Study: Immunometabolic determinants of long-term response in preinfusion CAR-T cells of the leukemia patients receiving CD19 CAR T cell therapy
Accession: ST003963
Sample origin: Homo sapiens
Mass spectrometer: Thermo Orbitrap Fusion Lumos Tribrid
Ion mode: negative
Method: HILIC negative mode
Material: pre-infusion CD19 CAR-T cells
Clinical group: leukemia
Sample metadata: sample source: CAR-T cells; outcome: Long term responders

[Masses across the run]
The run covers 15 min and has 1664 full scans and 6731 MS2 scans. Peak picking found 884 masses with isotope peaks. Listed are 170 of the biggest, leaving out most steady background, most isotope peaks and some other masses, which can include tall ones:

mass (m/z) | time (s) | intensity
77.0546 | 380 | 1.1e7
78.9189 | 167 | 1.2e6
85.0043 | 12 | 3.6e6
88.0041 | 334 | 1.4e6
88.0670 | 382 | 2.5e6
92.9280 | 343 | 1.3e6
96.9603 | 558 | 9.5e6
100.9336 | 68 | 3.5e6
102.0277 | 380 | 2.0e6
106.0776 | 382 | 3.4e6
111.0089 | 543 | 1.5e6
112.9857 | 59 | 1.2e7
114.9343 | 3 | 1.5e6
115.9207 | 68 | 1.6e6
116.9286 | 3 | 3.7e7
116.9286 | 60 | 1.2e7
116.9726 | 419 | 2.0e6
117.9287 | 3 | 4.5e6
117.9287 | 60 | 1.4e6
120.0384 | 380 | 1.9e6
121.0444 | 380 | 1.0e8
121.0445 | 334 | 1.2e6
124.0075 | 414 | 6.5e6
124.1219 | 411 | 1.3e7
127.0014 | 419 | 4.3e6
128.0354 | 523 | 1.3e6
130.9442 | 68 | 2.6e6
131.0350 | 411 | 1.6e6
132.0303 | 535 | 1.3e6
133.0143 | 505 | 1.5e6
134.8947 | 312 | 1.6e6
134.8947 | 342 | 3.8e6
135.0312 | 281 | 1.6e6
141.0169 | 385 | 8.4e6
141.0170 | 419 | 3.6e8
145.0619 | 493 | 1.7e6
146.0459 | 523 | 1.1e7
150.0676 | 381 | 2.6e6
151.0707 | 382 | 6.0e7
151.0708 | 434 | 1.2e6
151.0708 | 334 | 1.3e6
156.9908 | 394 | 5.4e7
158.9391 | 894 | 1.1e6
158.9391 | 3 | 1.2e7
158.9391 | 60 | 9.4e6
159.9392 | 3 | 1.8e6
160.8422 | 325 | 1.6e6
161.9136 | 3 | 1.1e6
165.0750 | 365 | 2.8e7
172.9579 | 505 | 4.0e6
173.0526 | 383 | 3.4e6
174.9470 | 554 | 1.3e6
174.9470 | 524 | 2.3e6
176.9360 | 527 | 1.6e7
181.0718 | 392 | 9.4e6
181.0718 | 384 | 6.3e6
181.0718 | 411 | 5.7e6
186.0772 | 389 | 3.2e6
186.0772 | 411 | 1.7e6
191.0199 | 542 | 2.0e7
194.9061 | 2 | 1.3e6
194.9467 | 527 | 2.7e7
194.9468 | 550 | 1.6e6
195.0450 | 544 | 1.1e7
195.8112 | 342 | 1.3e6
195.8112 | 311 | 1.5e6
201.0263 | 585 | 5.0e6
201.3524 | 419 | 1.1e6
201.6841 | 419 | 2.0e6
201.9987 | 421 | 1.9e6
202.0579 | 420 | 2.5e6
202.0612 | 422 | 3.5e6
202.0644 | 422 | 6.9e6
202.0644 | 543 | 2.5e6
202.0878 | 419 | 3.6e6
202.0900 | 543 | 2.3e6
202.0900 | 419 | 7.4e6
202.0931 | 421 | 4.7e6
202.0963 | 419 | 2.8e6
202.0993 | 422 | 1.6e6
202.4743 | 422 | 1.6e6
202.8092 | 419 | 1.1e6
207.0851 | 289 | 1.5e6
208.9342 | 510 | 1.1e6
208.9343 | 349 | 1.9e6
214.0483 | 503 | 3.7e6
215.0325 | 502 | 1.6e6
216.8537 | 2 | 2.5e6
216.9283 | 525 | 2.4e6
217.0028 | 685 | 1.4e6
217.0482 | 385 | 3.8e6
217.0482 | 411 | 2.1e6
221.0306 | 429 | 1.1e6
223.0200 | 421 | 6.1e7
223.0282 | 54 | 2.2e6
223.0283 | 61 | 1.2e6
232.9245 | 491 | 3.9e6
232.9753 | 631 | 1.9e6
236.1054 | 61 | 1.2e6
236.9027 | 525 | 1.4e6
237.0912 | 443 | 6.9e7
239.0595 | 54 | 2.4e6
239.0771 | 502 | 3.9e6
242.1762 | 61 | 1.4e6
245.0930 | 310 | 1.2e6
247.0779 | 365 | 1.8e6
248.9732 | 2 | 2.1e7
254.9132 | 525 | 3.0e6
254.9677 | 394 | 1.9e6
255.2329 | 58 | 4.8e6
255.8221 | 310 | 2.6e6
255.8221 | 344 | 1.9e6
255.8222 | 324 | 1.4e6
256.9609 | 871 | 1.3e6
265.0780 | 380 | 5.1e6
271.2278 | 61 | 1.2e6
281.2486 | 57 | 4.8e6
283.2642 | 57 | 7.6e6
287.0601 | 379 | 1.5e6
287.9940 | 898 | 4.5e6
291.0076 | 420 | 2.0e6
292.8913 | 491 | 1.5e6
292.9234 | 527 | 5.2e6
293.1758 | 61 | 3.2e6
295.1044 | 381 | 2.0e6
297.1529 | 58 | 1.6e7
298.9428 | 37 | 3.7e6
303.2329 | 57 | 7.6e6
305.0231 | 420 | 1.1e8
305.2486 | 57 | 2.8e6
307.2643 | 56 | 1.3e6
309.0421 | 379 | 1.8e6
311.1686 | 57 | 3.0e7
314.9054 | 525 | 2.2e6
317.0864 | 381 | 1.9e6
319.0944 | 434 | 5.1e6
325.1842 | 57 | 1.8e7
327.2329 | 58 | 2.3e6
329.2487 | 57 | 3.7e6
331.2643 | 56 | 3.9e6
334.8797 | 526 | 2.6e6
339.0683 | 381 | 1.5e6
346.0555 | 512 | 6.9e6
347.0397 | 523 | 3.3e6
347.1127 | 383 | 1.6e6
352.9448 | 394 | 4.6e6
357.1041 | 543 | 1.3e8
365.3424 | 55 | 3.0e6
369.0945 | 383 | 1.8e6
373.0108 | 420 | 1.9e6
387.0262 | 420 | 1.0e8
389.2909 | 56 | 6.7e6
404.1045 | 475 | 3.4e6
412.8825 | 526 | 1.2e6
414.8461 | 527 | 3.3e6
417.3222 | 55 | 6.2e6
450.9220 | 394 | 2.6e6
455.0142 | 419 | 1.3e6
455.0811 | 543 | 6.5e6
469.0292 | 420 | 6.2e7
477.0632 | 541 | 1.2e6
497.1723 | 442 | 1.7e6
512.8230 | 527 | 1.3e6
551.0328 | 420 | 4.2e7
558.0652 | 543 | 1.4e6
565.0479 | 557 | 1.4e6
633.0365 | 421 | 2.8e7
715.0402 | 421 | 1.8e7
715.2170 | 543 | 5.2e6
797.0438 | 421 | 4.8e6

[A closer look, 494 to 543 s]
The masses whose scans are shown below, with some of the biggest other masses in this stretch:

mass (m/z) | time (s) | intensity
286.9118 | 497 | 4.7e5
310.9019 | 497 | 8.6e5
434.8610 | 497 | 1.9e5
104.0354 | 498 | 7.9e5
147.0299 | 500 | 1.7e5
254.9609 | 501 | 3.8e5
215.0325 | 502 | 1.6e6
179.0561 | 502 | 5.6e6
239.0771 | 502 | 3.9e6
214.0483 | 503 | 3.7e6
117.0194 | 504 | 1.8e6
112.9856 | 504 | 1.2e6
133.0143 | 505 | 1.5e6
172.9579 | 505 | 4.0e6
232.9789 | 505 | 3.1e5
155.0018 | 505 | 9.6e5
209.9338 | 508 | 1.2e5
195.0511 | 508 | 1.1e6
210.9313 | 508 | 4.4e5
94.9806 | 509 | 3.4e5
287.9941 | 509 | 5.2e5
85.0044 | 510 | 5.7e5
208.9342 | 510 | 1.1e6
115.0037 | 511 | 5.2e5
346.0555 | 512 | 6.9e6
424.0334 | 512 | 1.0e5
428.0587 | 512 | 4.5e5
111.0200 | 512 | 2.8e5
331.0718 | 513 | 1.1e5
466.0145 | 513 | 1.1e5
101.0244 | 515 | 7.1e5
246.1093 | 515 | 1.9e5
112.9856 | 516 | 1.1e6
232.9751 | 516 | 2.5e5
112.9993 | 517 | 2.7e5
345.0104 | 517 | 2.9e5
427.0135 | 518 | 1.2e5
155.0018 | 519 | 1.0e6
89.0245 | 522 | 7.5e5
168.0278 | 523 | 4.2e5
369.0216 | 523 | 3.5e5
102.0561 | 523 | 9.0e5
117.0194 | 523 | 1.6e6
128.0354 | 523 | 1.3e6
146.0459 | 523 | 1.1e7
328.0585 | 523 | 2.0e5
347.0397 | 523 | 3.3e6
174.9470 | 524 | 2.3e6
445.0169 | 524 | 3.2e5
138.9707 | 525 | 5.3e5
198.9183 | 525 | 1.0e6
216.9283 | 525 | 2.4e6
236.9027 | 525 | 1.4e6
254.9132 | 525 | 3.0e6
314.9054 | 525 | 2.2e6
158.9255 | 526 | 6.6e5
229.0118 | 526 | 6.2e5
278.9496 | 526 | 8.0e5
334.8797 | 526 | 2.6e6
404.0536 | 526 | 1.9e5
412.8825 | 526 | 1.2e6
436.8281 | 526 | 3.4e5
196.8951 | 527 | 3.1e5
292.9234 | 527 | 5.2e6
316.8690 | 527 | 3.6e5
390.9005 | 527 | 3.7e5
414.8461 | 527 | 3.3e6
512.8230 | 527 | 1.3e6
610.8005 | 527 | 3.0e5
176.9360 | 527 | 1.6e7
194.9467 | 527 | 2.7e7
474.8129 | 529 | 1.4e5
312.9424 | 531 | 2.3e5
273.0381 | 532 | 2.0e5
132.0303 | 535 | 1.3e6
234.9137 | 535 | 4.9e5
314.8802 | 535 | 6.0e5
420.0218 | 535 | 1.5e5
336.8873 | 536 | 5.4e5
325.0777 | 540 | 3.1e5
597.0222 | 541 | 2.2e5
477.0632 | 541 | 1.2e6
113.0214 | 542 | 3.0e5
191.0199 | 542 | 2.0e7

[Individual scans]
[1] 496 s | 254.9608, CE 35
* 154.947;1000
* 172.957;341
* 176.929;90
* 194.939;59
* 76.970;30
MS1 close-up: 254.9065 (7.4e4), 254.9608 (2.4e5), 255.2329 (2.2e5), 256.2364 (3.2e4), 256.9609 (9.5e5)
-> Reads as inorganic or metal-containing ion. The spectrum may be mixed.

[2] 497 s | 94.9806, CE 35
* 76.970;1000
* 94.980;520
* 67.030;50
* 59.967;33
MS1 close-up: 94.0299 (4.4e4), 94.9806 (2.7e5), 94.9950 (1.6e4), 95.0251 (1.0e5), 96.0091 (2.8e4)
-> Reads as inorganic or metal-containing ion.

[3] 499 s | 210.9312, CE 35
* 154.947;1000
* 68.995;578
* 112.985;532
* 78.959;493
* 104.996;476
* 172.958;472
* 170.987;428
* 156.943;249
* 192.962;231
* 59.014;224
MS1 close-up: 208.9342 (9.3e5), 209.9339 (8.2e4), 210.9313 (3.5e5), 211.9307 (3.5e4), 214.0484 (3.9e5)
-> Reads as inorganic or metal-containing ion.

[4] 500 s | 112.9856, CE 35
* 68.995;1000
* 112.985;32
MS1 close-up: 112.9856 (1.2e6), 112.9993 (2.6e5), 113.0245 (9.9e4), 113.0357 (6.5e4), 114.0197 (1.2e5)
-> [M-H]- of C2HF3O2, probably Trifluoroacetic acid, O=C(O)C(F)(F)F. Likely class: Carboxylic acids and derivatives. A better scan would help confirm this.
Annotated peaks: 68.995 CF3- | 112.985 C2F3O2- precursor
Possible structures for C2HF3O2 [M-H]- (probability): Trifluoroacetic acid, O=C(O)C(F)(F)F: 77% | other: 23%

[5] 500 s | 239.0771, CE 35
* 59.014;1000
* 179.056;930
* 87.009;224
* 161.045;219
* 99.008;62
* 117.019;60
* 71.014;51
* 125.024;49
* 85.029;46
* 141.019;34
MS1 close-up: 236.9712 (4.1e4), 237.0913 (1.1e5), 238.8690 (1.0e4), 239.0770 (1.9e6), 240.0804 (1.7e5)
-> Ion formula C8H15O8-; adduct and structure open. Likely class: Organooxygen compounds.
Annotated peaks: 59.014 C2H3O2- | 71.014 C3H3O2- | 85.029 C4H5O2- | 87.009 C3H3O3- | 99.008 C4H3O3- | 117.019 C4H5O4- | 125.024 C6H5O3- | 161.045 C6H9O5- | 179.056 C6H11O6-

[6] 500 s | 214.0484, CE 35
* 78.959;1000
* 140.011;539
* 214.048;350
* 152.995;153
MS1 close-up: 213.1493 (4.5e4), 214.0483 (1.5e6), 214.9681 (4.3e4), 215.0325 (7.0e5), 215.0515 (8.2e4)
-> Ion formula C5H13NO6P-; adduct and structure open. Likely class: Glycerophospholipids.
Annotated peaks: 78.959 O3P- | 140.011 C2H7NO4P- | 152.995 C3H6O5P- | 214.048 C5H13NO6P- precursor

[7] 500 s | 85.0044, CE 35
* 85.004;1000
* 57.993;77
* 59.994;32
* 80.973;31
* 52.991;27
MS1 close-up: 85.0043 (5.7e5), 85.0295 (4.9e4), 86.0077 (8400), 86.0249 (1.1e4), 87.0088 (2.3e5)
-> C2HN2O2-; most likely C2H2N2O2 as [M-H]-. No structure assigned.

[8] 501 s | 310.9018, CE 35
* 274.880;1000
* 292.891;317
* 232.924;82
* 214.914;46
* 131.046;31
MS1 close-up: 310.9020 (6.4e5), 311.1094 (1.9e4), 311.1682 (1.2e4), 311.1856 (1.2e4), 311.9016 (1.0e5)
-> Reads as inorganic or metal-containing ion.

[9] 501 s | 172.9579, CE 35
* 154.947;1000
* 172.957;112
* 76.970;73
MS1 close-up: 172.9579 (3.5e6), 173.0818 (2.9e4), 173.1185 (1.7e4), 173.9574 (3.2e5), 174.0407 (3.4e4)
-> Reads as inorganic or metal-containing ion.

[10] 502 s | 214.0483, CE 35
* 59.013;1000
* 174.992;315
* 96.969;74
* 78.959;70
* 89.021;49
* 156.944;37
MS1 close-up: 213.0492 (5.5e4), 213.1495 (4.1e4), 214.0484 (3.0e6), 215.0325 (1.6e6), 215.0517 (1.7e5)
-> [M-H]- of C5H14NO6P, probably glycerol-3-phosphoethanolamine, NCCOP(=O)(O)OCC(O)CO. Likely class: Glycerophospholipids. A better scan would help confirm this.
Annotated peaks: 59.013 C2H3O2- | 78.959 O3P- metaphosphate | 96.969 H2O4P- dihydrogen phosphate
Possible structures for C5H14NO6P [M-H]- (probability): glycerol-3-phosphoethanolamine, NCCOP(=O)(O)OCC(O)CO: 72% | NCCOP(=O)(O)OC(CO)CO (in silico): 3% | other: 25%

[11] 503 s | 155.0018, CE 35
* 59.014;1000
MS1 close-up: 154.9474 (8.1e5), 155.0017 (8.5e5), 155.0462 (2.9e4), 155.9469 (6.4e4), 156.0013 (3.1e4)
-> Ion formula probably C3H7O5S-. This spectrum alone may not be enough to confirm it. The spectrum may be mixed.
Annotated peaks: 59.014 C2H3O2-
Possible structures for C3H8O5S [M-H]- (probability): LLQ, O=S(=O)(O)CC(O)CO: 45% | 2,2-dihydroxypropane-1-sulfonic acid, CC(O)(O)CS(=O)(=O)O: 3% | other: 52%

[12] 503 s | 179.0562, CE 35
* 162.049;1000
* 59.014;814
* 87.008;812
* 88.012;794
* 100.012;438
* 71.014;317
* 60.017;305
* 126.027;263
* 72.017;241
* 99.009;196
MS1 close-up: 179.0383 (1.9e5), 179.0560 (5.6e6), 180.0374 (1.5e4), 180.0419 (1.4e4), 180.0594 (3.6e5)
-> Elutes with scan 5, and the two masses fit one molecule, C6H12O6, as [M+CH3COO]- there and [M-H]- here. The ion is then C6H11O6-.

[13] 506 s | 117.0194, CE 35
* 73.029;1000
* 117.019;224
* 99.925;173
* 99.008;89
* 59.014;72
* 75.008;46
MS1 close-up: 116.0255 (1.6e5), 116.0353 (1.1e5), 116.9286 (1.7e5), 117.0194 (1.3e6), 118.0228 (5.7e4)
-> C4H5O4-; most likely C4H6O4 as [M-H]-. No structure assigned.
Annotated peaks: 59.014 C2H3O2- | 73.029 C3H5O2- | 75.008 C2H3O3- | 99.008 C4H3O3- | 117.019 C4H5O4- precursor
Possible structures for C4H6O4 [M-H]- (probability): Succinic acid, O=C(O)CCC(=O)O: 37% | other: 63%

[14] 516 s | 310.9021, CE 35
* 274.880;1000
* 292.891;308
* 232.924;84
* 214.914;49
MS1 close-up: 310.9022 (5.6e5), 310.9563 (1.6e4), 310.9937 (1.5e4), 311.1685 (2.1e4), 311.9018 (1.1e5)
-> Reads as inorganic or metal-containing ion.

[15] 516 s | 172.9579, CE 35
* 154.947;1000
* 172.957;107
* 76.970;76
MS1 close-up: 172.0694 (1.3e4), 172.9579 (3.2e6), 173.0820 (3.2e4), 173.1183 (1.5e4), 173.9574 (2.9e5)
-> Reads as inorganic or metal-containing ion.

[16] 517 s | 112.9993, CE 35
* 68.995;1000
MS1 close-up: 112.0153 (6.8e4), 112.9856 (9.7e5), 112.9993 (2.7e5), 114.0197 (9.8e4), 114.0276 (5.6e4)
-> Ion formula probably C3HN2O3-. A better scan would help confirm this. Much of the strong signal is not assigned to this ion. The spectrum may be mixed.

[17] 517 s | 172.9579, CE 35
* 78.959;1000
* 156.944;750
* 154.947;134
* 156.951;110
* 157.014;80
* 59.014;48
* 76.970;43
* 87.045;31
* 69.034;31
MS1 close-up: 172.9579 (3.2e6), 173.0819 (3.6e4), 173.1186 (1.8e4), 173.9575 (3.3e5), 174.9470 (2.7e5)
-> Reads as inorganic or metal-containing ion.

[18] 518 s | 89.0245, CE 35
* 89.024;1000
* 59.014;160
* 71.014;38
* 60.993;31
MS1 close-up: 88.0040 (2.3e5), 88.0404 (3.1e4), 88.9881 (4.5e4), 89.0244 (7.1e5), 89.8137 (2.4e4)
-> C3H5O3-; most likely C3H6O3 as [M-H]-. No structure assigned.
Annotated peaks: 59.014 C2H3O2- | 60.993 CHO3- | 71.014 C3H3O2- | 89.024 C3H5O3- precursor
Possible structures for C3H6O3 [M-H]- (probability): 3-hydroxypropionic acid, O=C(O)CCO: 49% | Dihydroxyacetone, O=C(CO)CO: 14% | oxetane-2,2-diol, OC1(O)CCO1: 3% | other: 34%

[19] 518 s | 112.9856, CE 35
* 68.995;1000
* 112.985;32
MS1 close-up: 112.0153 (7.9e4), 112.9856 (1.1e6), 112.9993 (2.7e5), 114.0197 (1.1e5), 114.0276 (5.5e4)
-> [M-H]- of C2HF3O2; best candidate, uncertain: Trifluoroacetic acid, O=C(O)C(F)(F)F. Likely class: Carboxylic acids and derivatives. A better scan would help confirm this.
Annotated peaks: 68.995 CF3- | 112.985 C2F3O2- precursor
Possible structures for C2HF3O2 [M-H]- (probability): Trifluoroacetic acid, O=C(O)C(F)(F)F: 55% | 2,2-difluoro-2-hydroxyacetyl fluoride, O=C(F)C(O)(F)F: 9% | 3,3,4-trifluorodioxetane, FC1OOC1(F)F: 3% | other: 33%

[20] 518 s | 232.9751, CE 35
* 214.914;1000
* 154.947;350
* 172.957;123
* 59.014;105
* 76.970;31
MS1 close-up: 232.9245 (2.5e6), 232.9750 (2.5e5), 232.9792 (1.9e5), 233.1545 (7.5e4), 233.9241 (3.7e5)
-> Reads as inorganic or metal-containing ion. The spectrum may be mixed.

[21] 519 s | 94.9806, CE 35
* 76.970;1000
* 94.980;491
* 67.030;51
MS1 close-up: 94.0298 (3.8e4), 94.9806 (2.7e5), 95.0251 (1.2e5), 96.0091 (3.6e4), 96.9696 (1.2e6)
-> Reads as inorganic or metal-containing ion. A better scan would help confirm this.

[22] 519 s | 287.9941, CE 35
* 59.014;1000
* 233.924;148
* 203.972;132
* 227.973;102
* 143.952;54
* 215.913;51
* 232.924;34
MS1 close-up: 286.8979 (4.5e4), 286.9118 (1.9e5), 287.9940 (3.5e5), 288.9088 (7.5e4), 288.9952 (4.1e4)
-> Precursor loses C2H4O2 to 227.973. Small ions: 59.014 C2H3O2-. Candidate ion formulas, none certain: C8H8N3O5P2-, score 0.10.

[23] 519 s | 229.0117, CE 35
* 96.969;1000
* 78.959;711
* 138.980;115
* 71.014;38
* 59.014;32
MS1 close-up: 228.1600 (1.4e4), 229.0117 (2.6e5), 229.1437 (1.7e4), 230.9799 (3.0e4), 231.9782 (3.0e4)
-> [M-H]- of C5H11O8P; best candidate, uncertain: Ribose-5-phosphate, O=CC(O)C(O)C(O)COP(=O)(O)O.
Annotated peaks: 78.959 O3P- | 96.969 H2O4P- | 138.980 C2H4O5P-
Possible structures for C5H11O8P [M-H]- (probability): Ribose-5-phosphate, O=CC(O)C(O)C(O)COP(=O)(O)O: 59% | Ribose 5-phosphate, O=P(O)(O)OCC1OC(O)C(O)C1O: 8% | other: 33%

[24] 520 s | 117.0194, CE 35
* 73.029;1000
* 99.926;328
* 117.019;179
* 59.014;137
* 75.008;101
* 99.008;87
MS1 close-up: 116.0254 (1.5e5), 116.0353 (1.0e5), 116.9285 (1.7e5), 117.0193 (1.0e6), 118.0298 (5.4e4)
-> [M-H]- of C4H6O4; best candidate, uncertain: Succinic acid, O=C(O)CCC(=O)O.
Annotated peaks: 59.014 C2H3O2- | 73.029 C3H5O2- | 75.008 C2H3O3- | 99.008 C4H3O3- | 117.019 C4H5O4- precursor
Possible structures for C4H6O4 [M-H]- (probability): Succinic acid, O=C(O)CCC(=O)O: 63% | other: 37%

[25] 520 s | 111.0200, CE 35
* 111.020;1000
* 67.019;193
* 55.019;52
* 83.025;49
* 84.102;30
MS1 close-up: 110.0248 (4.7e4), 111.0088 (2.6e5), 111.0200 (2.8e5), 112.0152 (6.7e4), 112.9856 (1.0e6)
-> C4H3N2O2-; most likely C4H4N2O2 as [M-H]-. No structure assigned. The spectrum may be mixed.

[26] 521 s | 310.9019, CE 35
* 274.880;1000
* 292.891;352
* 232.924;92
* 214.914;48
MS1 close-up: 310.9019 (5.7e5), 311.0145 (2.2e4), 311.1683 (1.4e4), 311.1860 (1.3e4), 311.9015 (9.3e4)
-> Reads as inorganic or metal-containing ion.

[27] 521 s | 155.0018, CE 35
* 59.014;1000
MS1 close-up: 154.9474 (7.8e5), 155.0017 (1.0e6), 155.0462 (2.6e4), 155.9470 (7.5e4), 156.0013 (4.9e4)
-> Ion formula probably C3H7O5S-. This spectrum alone may not be enough to confirm it.
Annotated peaks: 59.014 C2H3O2-
Possible structures for C3H8O5S [M-H]- (probability): LLQ, O=S(=O)(O)CC(O)CO: 45% | 2,2-dihydroxypropane-1-sulfonic acid, CC(O)(O)CS(=O)(=O)O: 3% | other: 52%

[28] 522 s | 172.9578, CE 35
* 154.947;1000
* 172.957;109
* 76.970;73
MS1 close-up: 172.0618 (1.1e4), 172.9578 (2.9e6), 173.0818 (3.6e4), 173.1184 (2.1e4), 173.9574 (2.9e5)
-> Reads as inorganic or metal-containing ion.

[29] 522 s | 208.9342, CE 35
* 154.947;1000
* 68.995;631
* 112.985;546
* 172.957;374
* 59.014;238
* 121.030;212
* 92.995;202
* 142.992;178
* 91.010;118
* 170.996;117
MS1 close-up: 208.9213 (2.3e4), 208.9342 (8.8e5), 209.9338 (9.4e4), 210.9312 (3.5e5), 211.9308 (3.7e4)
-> Precursor loses HCl to 172.957.

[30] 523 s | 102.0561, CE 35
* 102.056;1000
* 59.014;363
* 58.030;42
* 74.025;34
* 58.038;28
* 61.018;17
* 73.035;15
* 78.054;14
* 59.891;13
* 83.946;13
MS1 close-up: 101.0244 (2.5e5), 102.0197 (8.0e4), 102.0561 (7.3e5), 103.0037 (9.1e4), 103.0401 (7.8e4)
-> Ion formula C4H8NO2-; adduct and structure open. Likely class: Carboxylic acids and derivatives. May be an in-source fragment.
Annotated peaks: 58.030 C2H4NO- | 59.014 C2H3O2- | 74.025 C2H4NO2- | 102.056 C4H8NO2- precursor

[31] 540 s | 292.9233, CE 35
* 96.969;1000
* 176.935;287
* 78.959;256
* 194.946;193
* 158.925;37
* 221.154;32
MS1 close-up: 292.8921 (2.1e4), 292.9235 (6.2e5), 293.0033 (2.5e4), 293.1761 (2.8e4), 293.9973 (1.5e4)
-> Reads as inorganic or metal-containing ion.

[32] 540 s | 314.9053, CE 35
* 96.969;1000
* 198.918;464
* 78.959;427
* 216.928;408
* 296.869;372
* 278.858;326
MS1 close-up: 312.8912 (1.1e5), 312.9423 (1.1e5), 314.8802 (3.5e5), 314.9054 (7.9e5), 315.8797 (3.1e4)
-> Reads as inorganic or metal-containing ion.

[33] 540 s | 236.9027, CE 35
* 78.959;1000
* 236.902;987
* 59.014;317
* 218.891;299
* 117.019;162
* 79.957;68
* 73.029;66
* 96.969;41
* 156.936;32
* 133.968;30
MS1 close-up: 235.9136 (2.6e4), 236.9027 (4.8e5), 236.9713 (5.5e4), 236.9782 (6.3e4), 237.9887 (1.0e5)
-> Reads as inorganic or metal-containing ion.

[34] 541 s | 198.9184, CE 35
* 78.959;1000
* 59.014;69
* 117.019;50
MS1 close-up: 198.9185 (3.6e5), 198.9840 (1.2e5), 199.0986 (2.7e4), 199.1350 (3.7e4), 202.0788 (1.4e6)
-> No confident match or formula.

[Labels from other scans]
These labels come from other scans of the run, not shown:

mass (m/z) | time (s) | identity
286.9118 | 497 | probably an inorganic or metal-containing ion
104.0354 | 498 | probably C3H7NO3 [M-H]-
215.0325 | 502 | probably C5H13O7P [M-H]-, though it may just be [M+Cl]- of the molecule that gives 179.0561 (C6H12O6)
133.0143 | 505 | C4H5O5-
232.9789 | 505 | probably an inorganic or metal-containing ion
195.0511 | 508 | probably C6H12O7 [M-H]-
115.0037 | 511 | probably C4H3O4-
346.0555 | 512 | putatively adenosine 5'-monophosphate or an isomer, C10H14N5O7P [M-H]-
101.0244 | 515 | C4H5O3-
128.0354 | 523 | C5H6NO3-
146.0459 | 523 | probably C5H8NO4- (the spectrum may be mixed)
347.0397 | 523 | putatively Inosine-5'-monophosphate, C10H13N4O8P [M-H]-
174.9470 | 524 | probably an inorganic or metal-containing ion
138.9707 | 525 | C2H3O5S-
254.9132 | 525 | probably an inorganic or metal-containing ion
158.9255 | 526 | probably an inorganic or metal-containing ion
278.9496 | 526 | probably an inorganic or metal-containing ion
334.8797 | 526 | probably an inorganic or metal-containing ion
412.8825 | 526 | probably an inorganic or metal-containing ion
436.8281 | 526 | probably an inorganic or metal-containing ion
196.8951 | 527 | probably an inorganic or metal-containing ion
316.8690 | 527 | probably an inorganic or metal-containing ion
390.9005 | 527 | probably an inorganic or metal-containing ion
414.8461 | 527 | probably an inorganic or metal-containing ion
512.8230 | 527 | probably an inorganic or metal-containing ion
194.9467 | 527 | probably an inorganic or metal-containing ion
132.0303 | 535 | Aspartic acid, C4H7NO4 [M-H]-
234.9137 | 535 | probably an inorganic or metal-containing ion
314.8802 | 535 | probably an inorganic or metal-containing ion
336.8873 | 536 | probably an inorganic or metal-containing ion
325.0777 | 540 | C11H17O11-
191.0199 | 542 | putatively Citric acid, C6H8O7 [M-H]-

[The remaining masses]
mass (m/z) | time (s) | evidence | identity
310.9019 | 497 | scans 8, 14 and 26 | probably an inorganic or metal-containing ion
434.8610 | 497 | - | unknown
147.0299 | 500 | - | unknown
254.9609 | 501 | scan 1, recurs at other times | probably an inorganic or metal-containing ion (perhaps background, or a peak's tail)
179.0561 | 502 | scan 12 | probably C6H12O6 [M-H]- (the spectrum may be mixed)
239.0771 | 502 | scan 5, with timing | probably [M+CH3COO]- of the molecule that gives 179.0561 (C6H12O6)
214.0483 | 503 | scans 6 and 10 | likely glycerol-3-phosphoethanolamine, C5H14NO6P [M-H]-
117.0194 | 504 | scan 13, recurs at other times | probably C4H6O4 [M-H]- (perhaps background, or a peak's tail)
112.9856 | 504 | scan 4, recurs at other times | likely Trifluoroacetic acid, C2HF3O2 [M-H]-, usually a lab contaminant (perhaps background, or a peak's tail)
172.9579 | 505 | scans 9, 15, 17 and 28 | probably an inorganic or metal-containing ion
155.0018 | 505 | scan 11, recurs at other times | tentatively C3H7O5S- (the spectrum may be mixed) (perhaps background, or a peak's tail)
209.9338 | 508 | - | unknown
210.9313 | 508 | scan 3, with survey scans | probably an isotope peak of 208.9342
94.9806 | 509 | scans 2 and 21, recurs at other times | probably an inorganic or metal-containing ion (perhaps background, or a peak's tail)
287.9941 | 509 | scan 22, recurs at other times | unknown (perhaps background, or a peak's tail)
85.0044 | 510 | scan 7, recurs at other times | probably C2H2N2O2 [M-H]- (perhaps background, or a peak's tail)
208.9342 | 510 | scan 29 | unknown
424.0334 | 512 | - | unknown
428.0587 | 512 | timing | probably [M-H+CH3COONa]- of the molecule that gives 346.0555 (putatively adenosine 5'-monophosphate or an isomer)
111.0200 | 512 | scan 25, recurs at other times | probably C4H4N2O2 [M-H]- (the spectrum may be mixed) (perhaps background, or a peak's tail)
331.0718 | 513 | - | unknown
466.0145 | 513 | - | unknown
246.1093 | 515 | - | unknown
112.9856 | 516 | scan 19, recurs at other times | tentatively Trifluoroacetic acid, C2HF3O2 [M-H]-, usually a lab contaminant (perhaps background, or a peak's tail)
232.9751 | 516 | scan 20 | probably an inorganic or metal-containing ion
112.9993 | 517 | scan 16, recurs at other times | tentatively C3HN2O3- (the spectrum may be mixed) (perhaps background, or a peak's tail)
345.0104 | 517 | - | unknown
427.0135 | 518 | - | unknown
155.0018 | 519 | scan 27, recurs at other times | tentatively C3H7O5S- (perhaps background, or a peak's tail)
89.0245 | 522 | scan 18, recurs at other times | probably C3H6O3 [M-H]- (perhaps background, or a peak's tail)
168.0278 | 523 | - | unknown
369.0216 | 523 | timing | probably [M+Na-2H]- of the molecule that gives 347.0397 (putatively Inosine-5'-monophosphate)
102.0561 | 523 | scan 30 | C4H8NO2-
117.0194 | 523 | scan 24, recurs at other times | tentatively Succinic acid, C4H6O4 [M-H]- (perhaps background, or a peak's tail)
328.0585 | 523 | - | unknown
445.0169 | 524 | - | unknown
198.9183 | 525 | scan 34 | unknown
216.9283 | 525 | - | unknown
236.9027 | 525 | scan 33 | probably an inorganic or metal-containing ion
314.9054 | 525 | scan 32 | probably an inorganic or metal-containing ion
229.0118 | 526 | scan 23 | tentatively Ribose-5-phosphate, C5H11O8P [M-H]-
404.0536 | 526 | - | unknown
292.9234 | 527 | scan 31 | probably an inorganic or metal-containing ion
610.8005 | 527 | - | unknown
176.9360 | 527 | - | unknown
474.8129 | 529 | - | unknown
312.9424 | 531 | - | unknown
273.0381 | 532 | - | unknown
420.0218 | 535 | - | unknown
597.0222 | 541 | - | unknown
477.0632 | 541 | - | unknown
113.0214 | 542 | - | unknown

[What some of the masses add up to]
- At 502 s, 2 masses probably come from one molecule, C6H12O6: 179.0561 [M-H]- and 239.0771 [M+CH3COO]-.
- At 512 s, 2 masses probably come from one molecule, putatively adenosine 5'-monophosphate or an isomer (C10H14N5O7P): 346.0555 [M-H]- and 428.0587 [M-H+CH3COONa]-.
- At 523 s, 2 masses probably come from one molecule, putatively Inosine-5'-monophosphate (C10H13N4O8P): 347.0397 [M-H]- and 369.0216 [M+Na-2H]-.